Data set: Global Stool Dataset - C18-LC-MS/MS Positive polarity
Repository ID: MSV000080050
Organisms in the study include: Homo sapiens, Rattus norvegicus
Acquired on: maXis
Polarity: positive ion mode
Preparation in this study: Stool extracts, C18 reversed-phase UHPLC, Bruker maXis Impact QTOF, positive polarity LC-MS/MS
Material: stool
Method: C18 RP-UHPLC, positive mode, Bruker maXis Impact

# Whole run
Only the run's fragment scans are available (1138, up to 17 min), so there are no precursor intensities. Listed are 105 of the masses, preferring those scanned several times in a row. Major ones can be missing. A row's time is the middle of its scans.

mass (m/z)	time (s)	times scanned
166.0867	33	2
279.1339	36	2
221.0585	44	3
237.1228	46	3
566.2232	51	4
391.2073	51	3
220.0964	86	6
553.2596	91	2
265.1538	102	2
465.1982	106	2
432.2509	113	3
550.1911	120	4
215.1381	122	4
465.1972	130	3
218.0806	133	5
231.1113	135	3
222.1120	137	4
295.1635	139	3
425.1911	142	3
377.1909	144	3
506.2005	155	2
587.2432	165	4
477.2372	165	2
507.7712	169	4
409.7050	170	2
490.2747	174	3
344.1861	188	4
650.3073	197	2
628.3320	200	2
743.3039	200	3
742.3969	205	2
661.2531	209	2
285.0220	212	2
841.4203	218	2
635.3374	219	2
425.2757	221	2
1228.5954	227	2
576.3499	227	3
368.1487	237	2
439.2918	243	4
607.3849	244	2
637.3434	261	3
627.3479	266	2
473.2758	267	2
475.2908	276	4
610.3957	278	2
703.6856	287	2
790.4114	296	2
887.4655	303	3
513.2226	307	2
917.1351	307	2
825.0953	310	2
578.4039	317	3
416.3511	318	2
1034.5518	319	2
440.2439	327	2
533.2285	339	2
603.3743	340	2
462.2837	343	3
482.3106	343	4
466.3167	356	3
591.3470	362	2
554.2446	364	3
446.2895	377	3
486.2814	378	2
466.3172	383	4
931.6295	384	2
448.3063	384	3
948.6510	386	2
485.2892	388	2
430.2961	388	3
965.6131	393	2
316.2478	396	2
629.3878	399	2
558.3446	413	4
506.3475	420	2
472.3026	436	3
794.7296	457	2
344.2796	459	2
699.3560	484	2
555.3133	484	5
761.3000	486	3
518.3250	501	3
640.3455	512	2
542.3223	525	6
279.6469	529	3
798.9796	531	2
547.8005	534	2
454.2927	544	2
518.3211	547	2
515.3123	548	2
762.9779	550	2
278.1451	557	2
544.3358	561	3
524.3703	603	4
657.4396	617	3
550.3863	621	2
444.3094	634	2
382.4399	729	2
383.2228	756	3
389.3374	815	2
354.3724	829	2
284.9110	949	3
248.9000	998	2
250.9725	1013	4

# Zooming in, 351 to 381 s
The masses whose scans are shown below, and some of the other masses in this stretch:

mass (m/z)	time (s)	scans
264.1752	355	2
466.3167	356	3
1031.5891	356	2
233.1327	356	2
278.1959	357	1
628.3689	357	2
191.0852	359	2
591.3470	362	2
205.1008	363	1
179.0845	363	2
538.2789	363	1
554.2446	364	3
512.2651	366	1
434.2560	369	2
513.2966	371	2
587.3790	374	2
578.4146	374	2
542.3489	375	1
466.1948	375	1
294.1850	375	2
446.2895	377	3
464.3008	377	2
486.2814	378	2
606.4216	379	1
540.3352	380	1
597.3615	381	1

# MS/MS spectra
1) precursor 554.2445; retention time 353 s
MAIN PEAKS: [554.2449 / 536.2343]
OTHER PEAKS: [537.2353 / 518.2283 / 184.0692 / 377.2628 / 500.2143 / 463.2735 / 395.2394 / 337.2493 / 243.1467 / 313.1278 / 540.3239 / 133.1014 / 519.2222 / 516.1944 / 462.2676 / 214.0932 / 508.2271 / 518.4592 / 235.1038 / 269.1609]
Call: Neutral losses: H2O to 536.2343, 3 H2O to 500.2143. Small ions: 133.1014 C10H13+.

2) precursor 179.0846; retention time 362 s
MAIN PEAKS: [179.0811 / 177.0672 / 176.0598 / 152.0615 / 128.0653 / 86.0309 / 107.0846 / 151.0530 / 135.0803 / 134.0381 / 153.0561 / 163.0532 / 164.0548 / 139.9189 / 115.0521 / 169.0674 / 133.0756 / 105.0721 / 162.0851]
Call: Best ion formula, uncertain: C14H11+. This spectrum alone may not be enough to confirm it.

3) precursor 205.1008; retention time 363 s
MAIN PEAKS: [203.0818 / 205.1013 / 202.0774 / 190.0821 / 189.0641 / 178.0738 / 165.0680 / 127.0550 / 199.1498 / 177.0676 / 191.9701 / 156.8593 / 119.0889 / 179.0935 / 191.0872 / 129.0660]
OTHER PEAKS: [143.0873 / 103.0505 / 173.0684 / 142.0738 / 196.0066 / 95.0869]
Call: Best ion formula, uncertain: C16H13+. Some main peaks are unassigned, so the spectrum may be mixed.

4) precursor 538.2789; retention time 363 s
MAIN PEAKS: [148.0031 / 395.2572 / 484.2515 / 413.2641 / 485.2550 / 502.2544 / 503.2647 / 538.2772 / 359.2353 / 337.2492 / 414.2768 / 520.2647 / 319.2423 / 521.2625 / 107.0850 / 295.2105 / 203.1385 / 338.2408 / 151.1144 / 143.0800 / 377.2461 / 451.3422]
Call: C26H45NNaO7S+; most likely C26H45NO7S as [M+Na]+. No structure assigned. Confidence 0.98. Likely class: Steroids and steroid derivatives.
Ranked candidates for C26H45NO7S [M+Na]+:
7% CC(CCC(=O)NCCS(=O)(=O)O)C1CCC2C3(O)CCC4CC(O)CCC4(C)C3CC(O)C12C
5% CC(CCC(=O)NCCS(=O)(=O)O)C1CCC2C3CC(O)C4CC(O)CCC4(C)C3CC(O)C12C
4% Taurocholic acid, CC(CCC(=O)NCCS(=O)(=O)O)C1CCC2C3C(O)CC4CC(O)CCC4(C)C3CC(O)C12C
4% CC(CCC(=O)NCCS(=O)(=O)O)C1CCC2C3C(O)CC4CC(O)CCC4(C)C3(O)CCC12C
80% something else
Peaks:
m/z 538.2772 C26H45NNaO7S+ precursor
m/z 413.2641 C24H38NaO4+
m/z 337.2492 C22H34NaO+
m/z 107.0850 C8H11+

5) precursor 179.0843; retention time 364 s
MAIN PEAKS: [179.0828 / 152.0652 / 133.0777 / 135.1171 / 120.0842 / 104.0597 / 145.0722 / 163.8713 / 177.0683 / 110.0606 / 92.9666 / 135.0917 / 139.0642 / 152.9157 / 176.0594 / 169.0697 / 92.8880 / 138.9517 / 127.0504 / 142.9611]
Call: Best ion formula, uncertain: C14H11+. This spectrum alone may not be enough to confirm it.

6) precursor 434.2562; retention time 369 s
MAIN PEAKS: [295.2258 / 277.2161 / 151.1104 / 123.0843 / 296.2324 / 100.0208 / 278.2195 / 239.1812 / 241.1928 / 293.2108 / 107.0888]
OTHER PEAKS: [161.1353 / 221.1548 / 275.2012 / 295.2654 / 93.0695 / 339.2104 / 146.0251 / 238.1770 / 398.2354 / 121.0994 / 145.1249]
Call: Small ions: 93.0695 C7H9+.

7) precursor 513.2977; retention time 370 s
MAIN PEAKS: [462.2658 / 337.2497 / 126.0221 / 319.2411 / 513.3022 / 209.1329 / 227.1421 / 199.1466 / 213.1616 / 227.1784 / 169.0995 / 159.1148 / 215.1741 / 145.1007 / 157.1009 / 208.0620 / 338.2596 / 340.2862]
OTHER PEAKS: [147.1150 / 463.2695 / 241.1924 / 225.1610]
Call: Small ions: 157.1009 C12H13+, 145.1007 C11H13+. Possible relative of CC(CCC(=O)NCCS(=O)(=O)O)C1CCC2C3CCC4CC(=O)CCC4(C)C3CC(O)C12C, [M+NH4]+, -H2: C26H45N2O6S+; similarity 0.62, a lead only.

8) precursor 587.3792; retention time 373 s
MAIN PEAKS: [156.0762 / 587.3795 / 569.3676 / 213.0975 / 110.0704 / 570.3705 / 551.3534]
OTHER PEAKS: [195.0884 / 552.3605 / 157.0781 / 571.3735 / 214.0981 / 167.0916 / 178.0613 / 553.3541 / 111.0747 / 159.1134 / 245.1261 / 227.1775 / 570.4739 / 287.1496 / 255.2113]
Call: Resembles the [M+H]+ spectrum of His-CDCA (CC(CCC(=O)NC(Cc1c[nH]cn1)C(=O)O)C1CCC2C3C(O)CC4CC(O)CCC4(C)C3CCC12C, m/z 530.3588); the precursor differs by +C2H3NO. Ion C32H51N4O6+, neutral C32H50N4O6. Treat the relationship as a lead only.
Peaks:
m/z 587.3795 C32H51N4O6+ precursor
m/z 569.3676 C32H49N4O5+ (loss of H2O)
m/z 213.0975 C8H13N4O3+
m/z 159.1134 C7H15N2O2+
m/z 156.0762 C6H10N3O2+
m/z 110.0704 C5H8N3+

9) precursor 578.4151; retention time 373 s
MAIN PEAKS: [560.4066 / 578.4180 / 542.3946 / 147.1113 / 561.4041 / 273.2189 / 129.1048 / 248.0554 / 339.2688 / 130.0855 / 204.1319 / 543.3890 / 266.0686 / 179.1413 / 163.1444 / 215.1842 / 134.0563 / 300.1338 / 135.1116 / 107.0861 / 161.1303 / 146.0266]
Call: Tentatively CC(CCC(=O)NCC(=O)NC(CCCCN)C(=O)O)C1CCC2C3CCC4CC(O)CCC4(C)C3CC(O)C12C or a related isomer (C32H55N3O6, [M+H]+). Confidence 0.51.
Ranked candidates for C32H55N3O6 [M+H]+:
30% CC(CCC(=O)NCC(=O)NC(CCCCN)C(=O)O)C1CCC2C3CCC4CC(O)CCC4(C)C3CC(O)C12C
70% something else
Peaks:
m/z 578.4180 C32H56N3O6+ precursor
m/z 560.4066 C32H54N3O5+ (loss of H2O)
m/z 542.3946 C32H52N3O4+ (loss of 2 H2O)
m/z 339.2688 C24H35O+
m/z 300.1338 C16H18N3O3+
m/z 248.0554 C12H10NO5+
m/z 179.1413 C10H17N3+•
m/z 163.1444 C7H19N2O2+
m/z 135.1116 C5H15N2O2+
m/z 134.0563 C3H8N3O3+
m/z 130.0855 C6H12NO2+
m/z 107.0861 C8H11+

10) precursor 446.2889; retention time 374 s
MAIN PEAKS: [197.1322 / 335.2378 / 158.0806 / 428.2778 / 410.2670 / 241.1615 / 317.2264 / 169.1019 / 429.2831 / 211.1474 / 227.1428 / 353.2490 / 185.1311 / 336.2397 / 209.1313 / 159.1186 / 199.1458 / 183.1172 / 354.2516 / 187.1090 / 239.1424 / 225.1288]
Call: Ion formula C26H40NO5+; adduct and structure open. Confidence 0.99. Likely class: Steroids and steroid derivatives.
Ranked candidates for C26H41NO6 [M+H-H2O]+:
10% 7-oxo-glycodeoxycholate, CC(CCC(=O)NCC(=O)O)C1CCC2C3C(=O)CC4CC(O)CCC4(C)C3CC(O)C12C
90% something else
Peaks:
m/z 428.2778 C26H38NO4+ (loss of H2O)
m/z 410.2670 C26H36NO3+ (loss of 2 H2O)
m/z 353.2490 C24H33O2+ (loss of C2H7NO3)
m/z 335.2378 C24H31O+
m/z 317.2264 C24H29+
m/z 239.1424 C17H19O+
m/z 227.1428 C16H19O+
m/z 211.1474 C16H19+
m/z 209.1313 C16H17+
m/z 197.1322 C15H17+
m/z 185.1311 C14H17+
m/z 183.1172 C14H15+
m/z 169.1019 C13H13+
m/z 158.0806 C7H12NO3+

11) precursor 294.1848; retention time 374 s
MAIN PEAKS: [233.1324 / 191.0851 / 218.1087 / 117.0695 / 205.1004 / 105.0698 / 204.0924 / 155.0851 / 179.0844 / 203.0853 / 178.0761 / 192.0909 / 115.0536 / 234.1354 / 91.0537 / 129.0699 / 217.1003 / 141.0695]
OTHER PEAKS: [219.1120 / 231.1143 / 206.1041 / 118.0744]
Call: Ion formula C20H24NO+; adduct and structure open. Confidence 1.00. Likely class: Dibenzocycloheptenes.
Peaks:
m/z 233.1324 C18H17+ (loss of C2H7NO)
m/z 218.1087 C17H14+•
m/z 217.1003 C17H13+
m/z 205.1004 C16H13+ (loss of C4H11NO)
m/z 204.0924 C16H12+•
m/z 191.0851 C15H11+
m/z 179.0844 C14H11+
m/z 178.0761 C14H10+•
m/z 155.0851 C12H11+
m/z 141.0695 C11H9+
m/z 129.0699 C10H9+
m/z 117.0695 C9H9+
m/z 115.0536 C9H7+
m/z 105.0698 C8H9+
m/z 91.0537 C7H7+

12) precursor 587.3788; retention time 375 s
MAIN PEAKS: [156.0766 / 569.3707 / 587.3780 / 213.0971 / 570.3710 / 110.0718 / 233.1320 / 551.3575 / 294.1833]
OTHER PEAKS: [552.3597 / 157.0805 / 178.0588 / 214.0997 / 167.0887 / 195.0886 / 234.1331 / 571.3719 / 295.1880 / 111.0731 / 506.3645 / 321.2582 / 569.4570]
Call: Level 3: related to the [M+H]+ ion of His-CDCA, CC(CCC(=O)NC(Cc1c[nH]cn1)C(=O)O)C1CCC2C3C(O)CC4CC(O)CCC4(C)C3CCC12C, with +C2H3NO (+57.0215 Da). Ion C32H51N4O6+, neutral C32H50N4O6. The formula is firmer than the structure.
Peaks:
m/z 587.3780 C32H51N4O6+ precursor
m/z 569.3707 C32H49N4O5+ (loss of H2O)
m/z 551.3575 C32H47N4O4+ (loss of 2 H2O)
m/z 321.2582 C24H33+
m/z 213.0971 C8H13N4O3+
m/z 156.0766 C6H10N3O2+
m/z 110.0718 C5H8N3+

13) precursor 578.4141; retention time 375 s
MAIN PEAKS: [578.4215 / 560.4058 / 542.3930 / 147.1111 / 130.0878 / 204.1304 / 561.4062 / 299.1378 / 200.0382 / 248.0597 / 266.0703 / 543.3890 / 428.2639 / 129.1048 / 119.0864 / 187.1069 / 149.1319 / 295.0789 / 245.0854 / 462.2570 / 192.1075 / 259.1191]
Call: Neutral losses: 2 H2O to 542.3930. Small ions: 149.1319 C11H17+, 119.0864 C9H11+.

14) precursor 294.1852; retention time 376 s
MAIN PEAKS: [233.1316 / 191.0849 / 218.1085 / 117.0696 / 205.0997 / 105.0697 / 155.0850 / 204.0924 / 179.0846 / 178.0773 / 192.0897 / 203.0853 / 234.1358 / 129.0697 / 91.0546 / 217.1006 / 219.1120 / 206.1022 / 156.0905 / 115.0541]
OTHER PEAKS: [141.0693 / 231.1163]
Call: Ion formula C20H24NO+; adduct and structure open. Confidence 1.00. Likely class: Dibenzocycloheptenes.
Peaks:
m/z 233.1316 C18H17+ (loss of C2H7NO)
m/z 231.1163 C18H15+
m/z 218.1085 C17H14+•
m/z 217.1006 C17H13+
m/z 205.0997 C16H13+ (loss of C4H11NO)
m/z 204.0924 C16H12+•
m/z 191.0849 C15H11+
m/z 179.0846 C14H11+
m/z 178.0773 C14H10+•
m/z 155.0850 C12H11+
m/z 141.0693 C11H9+
m/z 129.0697 C10H9+
m/z 117.0696 C9H9+
m/z 115.0541 C9H7+
m/z 105.0697 C8H9+
m/z 91.0546 C7H7+

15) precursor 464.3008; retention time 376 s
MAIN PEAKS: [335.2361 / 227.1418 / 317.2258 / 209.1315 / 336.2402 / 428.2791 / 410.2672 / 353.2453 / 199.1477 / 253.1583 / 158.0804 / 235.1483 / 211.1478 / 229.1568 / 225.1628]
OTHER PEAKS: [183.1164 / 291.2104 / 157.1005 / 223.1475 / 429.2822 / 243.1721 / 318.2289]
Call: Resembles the [M+H]+ spectrum of glycocholic acid (CC(CCC(=O)NCC(=O)O)C1CCC2C3C(O)CC4CC(O)CCC4(C)C3CC(O)C12C, m/z 466.3163); the precursor differs by -H2. Ion C26H42NO6+, neutral C26H41NO6. Treat the relationship as a lead only.
Peaks:
m/z 428.2791 C26H38NO4+ (loss of 2 H2O)
m/z 410.2672 C26H36NO3+ (loss of 3 H2O)
m/z 353.2453 C24H33O2+
m/z 335.2361 C24H31O+
m/z 317.2258 C24H29+
m/z 253.1583 C18H21O+
m/z 243.1721 C17H23O+
m/z 235.1483 C18H19+
m/z 229.1568 C16H21O+
m/z 227.1418 C16H19O+
m/z 225.1628 C17H21+
m/z 223.1475 C17H19+
m/z 211.1478 C16H19+
m/z 209.1315 C16H17+
m/z 199.1477 C15H19+
m/z 183.1164 C14H15+
m/z 158.0804 C7H12NO3+
m/z 157.1005 C12H13+

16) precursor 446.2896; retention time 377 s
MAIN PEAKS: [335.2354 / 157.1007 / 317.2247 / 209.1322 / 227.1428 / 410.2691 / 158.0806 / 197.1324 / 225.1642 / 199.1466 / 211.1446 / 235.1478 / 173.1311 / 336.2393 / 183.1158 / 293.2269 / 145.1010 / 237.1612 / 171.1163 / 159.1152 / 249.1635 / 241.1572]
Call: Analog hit: glycocholic acid | CC(CCC(=O)NCC(=O)O)C1CCC2C3C(O)CC4CC(O)CCC4(C)C3CC(O)C12C | [M+H-H2O]+ | delta -2.0157 | -H2. Ion formula C26H40NO5+. The link is tentative.
Peaks:
m/z 410.2691 C26H36NO3+ (loss of 2 H2O)
m/z 335.2354 C24H31O+
m/z 317.2247 C24H29+
m/z 293.2269 C22H29+
m/z 241.1572 C17H21O+
m/z 235.1478 C18H19+
m/z 227.1428 C16H19O+
m/z 225.1642 C17H21+
m/z 209.1322 C16H17+
m/z 199.1466 C15H19+
m/z 197.1324 C15H17+
m/z 183.1158 C14H15+
m/z 173.1311 C13H17+
m/z 171.1163 C13H15+
m/z 158.0806 C7H12NO3+
m/z 157.1007 C12H13+
m/z 145.1010 C11H13+

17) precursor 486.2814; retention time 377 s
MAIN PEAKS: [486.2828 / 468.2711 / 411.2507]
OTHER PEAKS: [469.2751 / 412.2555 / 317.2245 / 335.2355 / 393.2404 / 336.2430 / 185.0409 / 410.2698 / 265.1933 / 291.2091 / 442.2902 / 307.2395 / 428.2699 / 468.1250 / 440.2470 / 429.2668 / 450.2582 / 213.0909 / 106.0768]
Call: Comes out with scan 15, and the two masses fit one molecule, C26H41NO6, as [M+H]+ there and [M+Na]+ here. The ion is then C26H41NNaO6+.
Peaks:
m/z 486.2828 C26H41NNaO6+ precursor
m/z 468.2711 C26H39NNaO5+ (loss of H2O)
m/z 442.2902 C25H41NNaO4+ (loss of CO2)
m/z 411.2507 C24H36NaO4+ (loss of C2H5NO2)
m/z 410.2698 C26H36NO3+
m/z 213.0909 C14H13O2+
m/z 185.0409 C6H10NaO5+

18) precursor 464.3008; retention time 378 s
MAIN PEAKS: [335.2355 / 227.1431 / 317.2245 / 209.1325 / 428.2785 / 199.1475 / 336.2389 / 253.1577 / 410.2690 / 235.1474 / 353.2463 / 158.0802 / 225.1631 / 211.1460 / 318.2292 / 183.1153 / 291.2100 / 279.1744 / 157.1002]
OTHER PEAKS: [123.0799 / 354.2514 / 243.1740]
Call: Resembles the [M+H]+ spectrum of glycocholic acid (CC(CCC(=O)NCC(=O)O)C1CCC2C3C(O)CC4CC(O)CCC4(C)C3CC(O)C12C, m/z 466.3163); the precursor differs by -H2. So [M+H]+ of C26H41NO6. The formula is firmer than the structure.
Peaks:
m/z 428.2785 C26H38NO4+ (loss of 2 H2O)
m/z 410.2690 C26H36NO3+ (loss of 3 H2O)
m/z 353.2463 C24H33O2+
m/z 335.2355 C24H31O+
m/z 317.2245 C24H29+
m/z 253.1577 C18H21O+
m/z 243.1740 C17H23O+
m/z 235.1474 C18H19+
m/z 227.1431 C16H19O+
m/z 225.1631 C17H21+
m/z 209.1325 C16H17+
m/z 199.1475 C15H19+
m/z 183.1153 C14H15+
m/z 158.0802 C7H12NO3+
m/z 157.1002 C12H13+

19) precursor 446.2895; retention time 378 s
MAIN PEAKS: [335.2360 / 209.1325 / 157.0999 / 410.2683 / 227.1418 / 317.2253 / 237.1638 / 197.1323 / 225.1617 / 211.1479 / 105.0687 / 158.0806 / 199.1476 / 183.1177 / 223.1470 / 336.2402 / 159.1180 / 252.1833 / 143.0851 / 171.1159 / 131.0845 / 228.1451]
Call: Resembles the [M+H-H2O]+ spectrum of glycocholic acid (CC(CCC(=O)NCC(=O)O)C1CCC2C3C(O)CC4CC(O)CCC4(C)C3CC(O)C12C, m/z 448.3057); the precursor differs by -H2. Ion formula C26H40NO5+. The link is tentative.
Peaks:
m/z 410.2683 C26H36NO3+ (loss of 2 H2O)
m/z 335.2360 C24H31O+
m/z 317.2253 C24H29+
m/z 237.1638 C18H21+
m/z 227.1418 C16H19O+
m/z 225.1617 C17H21+
m/z 223.1470 C17H19+
m/z 211.1479 C16H19+
m/z 209.1325 C16H17+
m/z 199.1476 C15H19+
m/z 197.1323 C15H17+
m/z 183.1177 C14H15+
m/z 171.1159 C13H15+
m/z 158.0806 C7H12NO3+
m/z 157.0999 C12H13+
m/z 143.0851 C11H11+
m/z 131.0845 C10H11+
m/z 105.0687 C8H9+

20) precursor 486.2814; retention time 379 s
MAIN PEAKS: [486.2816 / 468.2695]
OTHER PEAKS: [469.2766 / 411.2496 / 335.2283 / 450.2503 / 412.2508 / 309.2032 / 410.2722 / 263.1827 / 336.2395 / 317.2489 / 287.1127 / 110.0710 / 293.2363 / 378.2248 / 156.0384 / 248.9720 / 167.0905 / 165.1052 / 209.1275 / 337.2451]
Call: Appears at about the same time as scan 15, and together they fit one molecule, C26H41NO6, as [M+H]+ there and [M+Na]+ here. That would make the ion C26H41NNaO6+.
Peaks:
m/z 486.2816 C26H41NNaO6+ precursor
m/z 469.2766 C26H40NNaO5+•
m/z 468.2695 C26H39NNaO5+ (loss of H2O)
m/z 411.2496 C24H36NaO4+ (loss of C2H5NO2)
m/z 336.2395 C16H34NO6+
m/z 317.2489 C21H33O2+
m/z 167.0905 C6H15O5+

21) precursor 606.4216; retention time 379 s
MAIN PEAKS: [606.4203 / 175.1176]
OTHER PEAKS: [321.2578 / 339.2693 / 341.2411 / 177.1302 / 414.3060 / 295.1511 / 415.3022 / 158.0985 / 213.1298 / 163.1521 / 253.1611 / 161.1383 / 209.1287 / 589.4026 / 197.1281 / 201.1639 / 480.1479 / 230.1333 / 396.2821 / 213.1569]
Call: Small ions: 161.1383 C6H17N4O+.

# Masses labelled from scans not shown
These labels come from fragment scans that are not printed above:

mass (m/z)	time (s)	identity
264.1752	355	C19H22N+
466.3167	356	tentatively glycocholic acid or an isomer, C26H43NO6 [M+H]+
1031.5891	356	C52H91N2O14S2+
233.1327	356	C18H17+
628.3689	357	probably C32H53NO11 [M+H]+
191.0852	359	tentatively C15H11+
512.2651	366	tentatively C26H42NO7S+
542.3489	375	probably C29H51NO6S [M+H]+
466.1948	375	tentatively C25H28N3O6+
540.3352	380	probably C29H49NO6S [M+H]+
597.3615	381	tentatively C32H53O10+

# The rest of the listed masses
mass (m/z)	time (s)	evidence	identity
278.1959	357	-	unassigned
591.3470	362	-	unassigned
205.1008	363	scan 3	tentatively C16H13+ (the spectrum may be mixed)
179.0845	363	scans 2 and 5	tentatively C14H11+
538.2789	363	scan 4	probably C26H45NO7S [M+Na]+
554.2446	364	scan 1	unassigned
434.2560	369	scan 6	unassigned
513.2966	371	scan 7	unassigned
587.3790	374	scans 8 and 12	probably C32H50N4O6 [M+H]+
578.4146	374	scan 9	tentatively CC(CCC(=O)NCC(=O)NC(CCCCN)C(=O)O)C1CCC2C3CCC4CC(O)CCC4(C)C3CC(O)C12C or an isomer, C32H55N3O6 [M+H]+
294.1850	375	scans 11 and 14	C20H24NO+
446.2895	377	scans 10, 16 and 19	C26H40NO5+
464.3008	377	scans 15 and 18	probably C26H41NO6 [M+H]+
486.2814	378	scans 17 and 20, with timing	probably [M+Na]+ of the molecule that gives 464.3008 (C26H41NO6)
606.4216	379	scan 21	unassigned

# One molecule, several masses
- At 377 s, 2 masses probably come from one molecule, C26H41NO6: 464.3008 [M+H]+ and 486.2814 [M+Na]+.